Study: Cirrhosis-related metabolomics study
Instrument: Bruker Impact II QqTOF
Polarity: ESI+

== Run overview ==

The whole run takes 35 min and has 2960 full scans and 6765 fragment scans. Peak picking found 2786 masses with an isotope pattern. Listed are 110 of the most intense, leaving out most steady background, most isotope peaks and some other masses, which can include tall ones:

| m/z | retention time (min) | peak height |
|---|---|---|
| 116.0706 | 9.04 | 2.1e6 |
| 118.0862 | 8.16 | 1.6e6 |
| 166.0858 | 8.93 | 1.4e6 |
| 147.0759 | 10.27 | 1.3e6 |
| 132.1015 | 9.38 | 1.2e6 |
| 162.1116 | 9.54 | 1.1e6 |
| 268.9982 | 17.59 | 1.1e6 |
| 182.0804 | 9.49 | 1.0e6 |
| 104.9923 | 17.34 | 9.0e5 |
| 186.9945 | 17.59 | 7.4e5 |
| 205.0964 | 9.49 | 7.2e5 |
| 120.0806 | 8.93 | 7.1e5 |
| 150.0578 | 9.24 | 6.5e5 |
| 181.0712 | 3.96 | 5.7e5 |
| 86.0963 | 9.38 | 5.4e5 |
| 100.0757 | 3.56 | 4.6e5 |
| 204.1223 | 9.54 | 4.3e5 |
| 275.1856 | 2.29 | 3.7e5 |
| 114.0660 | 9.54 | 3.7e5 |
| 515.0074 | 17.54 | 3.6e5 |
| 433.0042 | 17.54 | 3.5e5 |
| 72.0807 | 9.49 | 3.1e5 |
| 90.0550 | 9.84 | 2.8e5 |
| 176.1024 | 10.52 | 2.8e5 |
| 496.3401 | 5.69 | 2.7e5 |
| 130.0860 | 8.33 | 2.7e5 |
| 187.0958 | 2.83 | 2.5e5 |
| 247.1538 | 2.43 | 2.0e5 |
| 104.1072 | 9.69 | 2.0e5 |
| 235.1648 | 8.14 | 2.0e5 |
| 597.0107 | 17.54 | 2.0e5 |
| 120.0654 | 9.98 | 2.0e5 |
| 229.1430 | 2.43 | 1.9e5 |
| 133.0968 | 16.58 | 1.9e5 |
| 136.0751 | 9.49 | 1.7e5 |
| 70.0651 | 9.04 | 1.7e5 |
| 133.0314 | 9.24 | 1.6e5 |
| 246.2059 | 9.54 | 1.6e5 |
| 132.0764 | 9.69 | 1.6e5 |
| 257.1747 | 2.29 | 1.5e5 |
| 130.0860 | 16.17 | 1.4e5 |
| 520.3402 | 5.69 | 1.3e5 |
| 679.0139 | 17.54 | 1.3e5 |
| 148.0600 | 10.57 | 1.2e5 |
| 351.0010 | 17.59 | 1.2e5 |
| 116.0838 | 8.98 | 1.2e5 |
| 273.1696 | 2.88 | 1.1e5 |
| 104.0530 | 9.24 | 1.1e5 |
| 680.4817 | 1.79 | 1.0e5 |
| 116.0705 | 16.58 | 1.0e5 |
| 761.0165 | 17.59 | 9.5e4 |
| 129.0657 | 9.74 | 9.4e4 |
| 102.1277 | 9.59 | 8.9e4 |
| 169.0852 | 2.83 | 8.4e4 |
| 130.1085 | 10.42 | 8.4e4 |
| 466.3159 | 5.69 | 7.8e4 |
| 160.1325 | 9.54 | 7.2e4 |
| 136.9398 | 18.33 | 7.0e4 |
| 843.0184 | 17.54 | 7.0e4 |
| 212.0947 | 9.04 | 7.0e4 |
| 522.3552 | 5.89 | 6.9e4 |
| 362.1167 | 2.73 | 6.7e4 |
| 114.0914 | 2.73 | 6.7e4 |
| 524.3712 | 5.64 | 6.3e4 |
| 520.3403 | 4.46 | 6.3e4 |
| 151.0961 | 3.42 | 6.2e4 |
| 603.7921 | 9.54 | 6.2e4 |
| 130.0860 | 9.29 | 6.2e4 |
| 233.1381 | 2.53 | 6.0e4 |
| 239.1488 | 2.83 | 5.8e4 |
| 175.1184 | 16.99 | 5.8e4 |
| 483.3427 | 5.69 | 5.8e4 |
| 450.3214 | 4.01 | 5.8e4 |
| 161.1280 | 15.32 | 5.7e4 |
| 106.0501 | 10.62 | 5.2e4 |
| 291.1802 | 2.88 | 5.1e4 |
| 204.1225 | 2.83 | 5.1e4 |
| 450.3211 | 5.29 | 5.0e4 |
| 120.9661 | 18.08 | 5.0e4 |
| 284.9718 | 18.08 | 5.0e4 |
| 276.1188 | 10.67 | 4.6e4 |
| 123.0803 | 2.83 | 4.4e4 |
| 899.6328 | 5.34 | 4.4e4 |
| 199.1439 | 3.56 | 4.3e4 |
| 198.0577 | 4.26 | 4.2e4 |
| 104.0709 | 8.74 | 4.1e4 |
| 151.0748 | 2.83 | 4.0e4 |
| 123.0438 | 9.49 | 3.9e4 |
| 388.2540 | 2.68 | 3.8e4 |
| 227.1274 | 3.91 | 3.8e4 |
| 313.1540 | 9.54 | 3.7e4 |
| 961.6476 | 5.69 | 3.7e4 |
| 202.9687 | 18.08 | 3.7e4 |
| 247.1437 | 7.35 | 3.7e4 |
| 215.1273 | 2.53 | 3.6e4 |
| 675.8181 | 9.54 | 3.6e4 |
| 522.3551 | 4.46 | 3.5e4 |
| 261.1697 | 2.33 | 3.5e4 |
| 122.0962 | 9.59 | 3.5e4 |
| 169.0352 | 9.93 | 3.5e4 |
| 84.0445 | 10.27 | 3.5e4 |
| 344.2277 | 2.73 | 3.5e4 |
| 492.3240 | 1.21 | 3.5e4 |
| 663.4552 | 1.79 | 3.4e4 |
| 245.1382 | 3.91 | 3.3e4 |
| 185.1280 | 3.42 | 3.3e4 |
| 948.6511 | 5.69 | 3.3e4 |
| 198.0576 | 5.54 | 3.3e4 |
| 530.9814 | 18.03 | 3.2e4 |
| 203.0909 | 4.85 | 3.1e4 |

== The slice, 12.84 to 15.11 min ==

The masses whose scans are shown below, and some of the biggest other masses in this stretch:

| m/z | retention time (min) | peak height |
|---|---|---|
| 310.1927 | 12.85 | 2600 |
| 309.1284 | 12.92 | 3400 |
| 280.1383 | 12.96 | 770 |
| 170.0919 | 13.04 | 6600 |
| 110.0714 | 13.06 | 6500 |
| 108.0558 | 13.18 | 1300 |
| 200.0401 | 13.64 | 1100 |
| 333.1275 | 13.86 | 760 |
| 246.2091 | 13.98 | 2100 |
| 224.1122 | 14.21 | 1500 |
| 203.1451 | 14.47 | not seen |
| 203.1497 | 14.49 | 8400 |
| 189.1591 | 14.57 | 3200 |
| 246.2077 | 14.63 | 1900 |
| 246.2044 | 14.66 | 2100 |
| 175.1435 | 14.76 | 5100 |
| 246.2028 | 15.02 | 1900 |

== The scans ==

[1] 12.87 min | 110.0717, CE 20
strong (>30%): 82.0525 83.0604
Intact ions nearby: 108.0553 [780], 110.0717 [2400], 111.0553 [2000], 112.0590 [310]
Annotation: Tentative composition C5H8N3+. May be an in-source fragment.
Assigned peaks:
83.0604 = C4H7N2+ (HCN lost)

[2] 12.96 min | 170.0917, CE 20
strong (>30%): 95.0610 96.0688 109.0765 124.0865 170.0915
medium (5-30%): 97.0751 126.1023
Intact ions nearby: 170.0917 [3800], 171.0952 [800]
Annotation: [M+H]+, C7H11N3O2, Cn1cncc1CC(N)C(=O)O, 3-methylhistidine [level 2] The spectrum does not separate it from 1-Methyl-L-histidine (Cn1cnc(CC(N)C(=O)O)c1).
Assigned peaks:
170.0915 = precursor
126.1023 = C6H12N3+ (CO2 lost)
109.0765 = C6H9N2+ (CH3NO2 lost)
95.0610 = C5H7N2+ (C2H5NO2 lost)

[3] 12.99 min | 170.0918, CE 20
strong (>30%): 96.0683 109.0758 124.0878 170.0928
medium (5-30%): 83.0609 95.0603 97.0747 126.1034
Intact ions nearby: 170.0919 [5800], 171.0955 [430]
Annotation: Tentatively 3-methylhistidine, Cn1cncc1CC(N)C(=O)O (C7H11N3O2, [M+H]+). Likely class: Carboxylic acids and derivatives.
Structure candidates for C7H11N3O2 [M+H]+, most likely first:
3-methylhistidine, Cn1cncc1CC(N)C(=O)O 0.58
1-Methyl-L-histidine, Cn1cnc(CC(N)C(=O)O)c1 0.19
not listed 0.23
Assigned peaks:
170.0928 = precursor
126.1034 = C6H12N3+ (CO2 lost)
124.0878 = C6H10N3+ (CH2O2 lost)
109.0758 = C6H9N2+ (CH3NO2 lost)
97.0747 = C5H9N2+ (C2H3NO2 lost)
95.0603 = C5H7N2+ (C2H5NO2 lost)
83.0609 = C4H7N2+ (C3H5NO2 lost)

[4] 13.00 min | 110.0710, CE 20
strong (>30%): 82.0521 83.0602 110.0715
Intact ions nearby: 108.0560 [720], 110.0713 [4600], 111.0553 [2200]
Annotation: C5H8N3+; most likely C5H7N3 as [M+H]+. No structure assigned. A better scan would help confirm this.
Assigned peaks:
110.0715 = precursor
83.0602 = C4H7N2+ (HCN lost)

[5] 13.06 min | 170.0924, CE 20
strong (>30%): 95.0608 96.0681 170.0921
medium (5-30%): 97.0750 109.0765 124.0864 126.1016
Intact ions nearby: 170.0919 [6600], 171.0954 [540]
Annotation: 3-methylhistidine, C7H11N3O2, [M+H]+, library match (level 2). SMILES Cn1cncc1CC(N)C(=O)O. Class: Organic acids and derivatives / Carboxylic acids and derivatives.
Assigned peaks:
170.0921 = precursor
126.1016 = C6H12N3+ (CO2 lost)
109.0765 = C6H9N2+ (CH3NO2 lost)
97.0750 = C5H9N2+ (*Cc1cncn1C)
95.0608 = C5H7N2+ (*Cc1cncn1C)

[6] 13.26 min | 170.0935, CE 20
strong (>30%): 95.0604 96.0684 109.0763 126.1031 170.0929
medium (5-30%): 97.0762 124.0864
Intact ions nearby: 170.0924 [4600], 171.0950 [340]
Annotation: C7H12N3O2+; most likely C7H11N3O2 as [M+H]+. No structure assigned.
Structure candidates for C7H11N3O2 [M+H]+, most likely first:
1-Methyl-L-histidine, Cn1cnc(CC(N)C(=O)O)c1 0.30
3-methylhistidine, Cn1cncc1CC(N)C(=O)O 0.12
not listed 0.58
Assigned peaks:
170.0929 = precursor
126.1031 = C6H12N3+ (CO2 lost)
124.0864 = C6H10N3+ (CH2O2 lost)
109.0763 = C6H9N2+ (CH3NO2 lost)
97.0762 = C5H9N2+ (C2H3NO2 lost)
95.0604 = C5H7N2+ (C2H5NO2 lost)

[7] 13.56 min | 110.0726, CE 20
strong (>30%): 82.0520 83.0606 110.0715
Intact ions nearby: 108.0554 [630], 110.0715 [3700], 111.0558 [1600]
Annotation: Tentative composition C5H8N3+.
Assigned peaks:
110.0715 = precursor
83.0606 = C4H7N2+ (HCN lost)

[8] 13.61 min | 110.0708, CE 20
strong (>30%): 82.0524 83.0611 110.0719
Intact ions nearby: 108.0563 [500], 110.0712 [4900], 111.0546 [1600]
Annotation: Tentative composition C5H8N3+. May be an in-source fragment.
Assigned peaks:
110.0719 = precursor
83.0611 = C4H7N2+ (HCN lost)

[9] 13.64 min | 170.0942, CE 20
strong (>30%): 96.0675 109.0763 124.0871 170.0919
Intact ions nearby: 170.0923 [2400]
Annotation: C7H12N3O2+; most likely C7H11N3O2 as [M+H]+. No structure assigned. Likely class: Carboxylic acids and derivatives.
Structure candidates for C7H11N3O2 [M+H]+, most likely first:
1-Methyl-L-histidine, Cn1cnc(CC(N)C(=O)O)c1 0.39
3-methylhistidine, Cn1cncc1CC(N)C(=O)O 0.29
not listed 0.32
Assigned peaks:
170.0919 = precursor
124.0871 = C6H10N3+ (CH2O2 lost)
109.0763 = C6H9N2+ (CH3NO2 lost)

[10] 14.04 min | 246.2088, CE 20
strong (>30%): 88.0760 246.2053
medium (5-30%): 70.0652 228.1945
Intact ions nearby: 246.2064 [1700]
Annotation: C13H28NO3+; most likely C13H27NO3 as [M+H]+. No structure assigned.
Assigned peaks:
246.2053 = precursor
228.1945 = C13H26NO2+ (H2O lost)
88.0760 = C4H10NO+
70.0652 = C4H8N+

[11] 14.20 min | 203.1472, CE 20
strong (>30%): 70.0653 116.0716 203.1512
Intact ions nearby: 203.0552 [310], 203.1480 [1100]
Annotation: The ion is C8H19N4O2+.
Structure candidates for C8H18N4O2 [M+H]+, most likely first:
Arginine ethyl ester, CCOC(=O)C(N)CCCNC(=N)N 0.14
Symmetric dimethylarginine, CN=C(NC)NCCCC(N)C(=O)O 0.10
N,N-dimethylarginine, [H]N=C(NCCCC(N)C(=O)O)N(C)C 0.08
not listed 0.68
Assigned peaks:
203.1512 = precursor
116.0716 = C5H10NO2+ (C3H9N3 lost)
70.0653 = C4H8N+

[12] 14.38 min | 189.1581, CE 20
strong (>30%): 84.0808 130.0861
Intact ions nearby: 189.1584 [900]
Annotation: The ion is C9H21N2O2+. Likely class: Carboxylic acids and derivatives.
Assigned peaks:
130.0861 = C6H12NO2+ (C3H9N lost)
84.0808 = C5H10N+

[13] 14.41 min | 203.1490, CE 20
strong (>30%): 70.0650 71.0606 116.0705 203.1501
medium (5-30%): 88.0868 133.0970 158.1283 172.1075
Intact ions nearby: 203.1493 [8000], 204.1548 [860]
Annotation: Level 2: Symmetric dimethylarginine | C8H18N4O2 | [M+H]+ | CN=C(NC)NCCCC(N)C(=O)O Could also be N,N-dimethylarginine (CN(C)C(=N)NCCCC(N)C(=O)O). Belongs to Organic acids and derivatives > Carboxylic acids and derivatives.
Assigned peaks:
203.1501 = precursor
172.1075 = C7H14N3O2+ (CH5N lost)
158.1283 = C7H16N3O+ (CH3NO lost)
133.0970 = C5H13N2O2+ (C3H6N2 lost)
116.0705 = C5H10NO2+ (C3H9N3 lost)
88.0868 = C3H10N3+
71.0606 = C3H7N2+
70.0650 = C4H8N+

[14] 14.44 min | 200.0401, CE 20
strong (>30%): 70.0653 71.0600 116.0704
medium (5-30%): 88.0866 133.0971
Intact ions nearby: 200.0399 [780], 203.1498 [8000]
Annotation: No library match. Formula: undetermined. Small ions: 70.0653 C4H8N+. Possible markers: 70.0653 (proline immonium).

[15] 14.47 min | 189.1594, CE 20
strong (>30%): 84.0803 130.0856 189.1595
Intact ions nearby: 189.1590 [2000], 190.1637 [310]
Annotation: The ion is C9H21N2O2+.
Assigned peaks:
189.1595 = precursor
130.0856 = C6H12NO2+ (C3H9N lost)
84.0803 = C5H10N+

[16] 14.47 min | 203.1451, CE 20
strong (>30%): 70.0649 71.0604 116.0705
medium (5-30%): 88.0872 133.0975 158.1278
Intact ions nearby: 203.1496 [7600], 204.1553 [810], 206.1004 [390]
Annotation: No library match. Formula: undetermined.

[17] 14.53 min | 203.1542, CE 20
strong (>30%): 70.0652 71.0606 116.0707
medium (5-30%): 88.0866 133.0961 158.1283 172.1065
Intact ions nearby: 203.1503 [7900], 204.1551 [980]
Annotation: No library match. Formula: undetermined. Small ions: 71.0606 C3H7N2+, 70.0652 C4H8N+. Possible markers: 70.0652 (proline immonium).

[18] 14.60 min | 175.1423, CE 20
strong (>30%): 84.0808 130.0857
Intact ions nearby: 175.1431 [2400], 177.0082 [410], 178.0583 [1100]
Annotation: [M+H]+ of C8H18N2O2, probably N6,N6-Dimethyllysine, CN(C)CCCCC(N)C(=O)O.
Structure candidates for C8H18N2O2 [M+H]+, most likely first:
N6,N6-Dimethyllysine, CN(C)CCCCC(N)C(=O)O 0.78
not listed 0.22
Assigned peaks:
130.0857 = C6H12NO2+ (C2H7N lost)
84.0808 = C5H10N+ (C3H9NO2 lost)

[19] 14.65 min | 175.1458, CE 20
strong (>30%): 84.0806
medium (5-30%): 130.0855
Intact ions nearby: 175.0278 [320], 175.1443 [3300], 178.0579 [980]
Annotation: [M+H]+ of C8H18N2O2, probably N6,N6-Dimethyllysine, CN(C)CCCCC(N)C(=O)O. Likely class: Carboxylic acids and derivatives.
Structure candidates for C8H18N2O2 [M+H]+, most likely first:
N6,N6-Dimethyllysine, CN(C)CCCCC(N)C(=O)O 0.77
not listed 0.23
Assigned peaks:
130.0855 = C6H12NO2+ (C2H7N lost)
84.0806 = C5H10N+ (C3H9NO2 lost)

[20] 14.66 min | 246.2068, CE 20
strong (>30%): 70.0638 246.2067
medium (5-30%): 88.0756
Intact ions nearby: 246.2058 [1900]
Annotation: C13H28NO3+; most likely C13H27NO3 as [M+H]+. No structure assigned. A better scan would help confirm this.
Assigned peaks:
246.2067 = precursor
88.0756 = C4H10NO+
70.0638 = C4H8N+

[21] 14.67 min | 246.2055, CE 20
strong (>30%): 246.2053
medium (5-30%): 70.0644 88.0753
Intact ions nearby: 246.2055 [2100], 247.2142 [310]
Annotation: C13H28NO3+; most likely C13H27NO3 as [M+H]+. No structure assigned. A better scan would help confirm this.
Assigned peaks:
246.2053 = precursor
88.0753 = C4H10NO+
70.0644 = C4H8N+

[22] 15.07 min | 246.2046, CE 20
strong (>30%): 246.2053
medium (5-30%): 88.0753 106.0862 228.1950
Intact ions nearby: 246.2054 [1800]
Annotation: C13H28NO3+; most likely C13H27NO3 as [M+H]+. No structure assigned.
Assigned peaks:
246.2053 = precursor
228.1950 = C13H26NO2+ (H2O lost)
106.0862 = C4H12NO2+
88.0753 = C4H10NO+

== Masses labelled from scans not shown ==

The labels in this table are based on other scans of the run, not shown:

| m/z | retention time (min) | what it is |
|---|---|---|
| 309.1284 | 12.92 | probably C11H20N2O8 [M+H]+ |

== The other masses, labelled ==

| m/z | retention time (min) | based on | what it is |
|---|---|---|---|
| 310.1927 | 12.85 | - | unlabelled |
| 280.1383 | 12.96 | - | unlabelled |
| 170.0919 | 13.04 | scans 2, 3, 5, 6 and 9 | putatively 3-methylhistidine or an isomer, C7H11N3O2 [M+H]+ |
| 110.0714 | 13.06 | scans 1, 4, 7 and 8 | probably C5H7N3 [M+H]+ |
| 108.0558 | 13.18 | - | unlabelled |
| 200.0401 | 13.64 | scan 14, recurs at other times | unlabelled (perhaps background, or a peak's tail) |
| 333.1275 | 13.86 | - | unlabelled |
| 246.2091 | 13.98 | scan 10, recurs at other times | probably C13H27NO3 [M+H]+ (perhaps background, or a peak's tail) |
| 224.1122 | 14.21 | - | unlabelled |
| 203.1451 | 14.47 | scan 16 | unlabelled |
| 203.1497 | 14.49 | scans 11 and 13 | putatively Symmetric dimethylarginine or an isomer, C8H18N4O2 [M+H]+ |
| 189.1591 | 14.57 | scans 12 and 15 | C9H21N2O2+ |
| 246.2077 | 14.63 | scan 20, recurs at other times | probably C13H27NO3 [M+H]+ (perhaps background, or a peak's tail) |
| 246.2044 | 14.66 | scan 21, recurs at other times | probably C13H27NO3 [M+H]+ (perhaps background, or a peak's tail) |
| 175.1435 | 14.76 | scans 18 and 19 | likely N6,N6-Dimethyllysine, C8H18N2O2 [M+H]+ |
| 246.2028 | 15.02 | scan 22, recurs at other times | probably C13H27NO3 [M+H]+ (perhaps background, or a peak's tail) |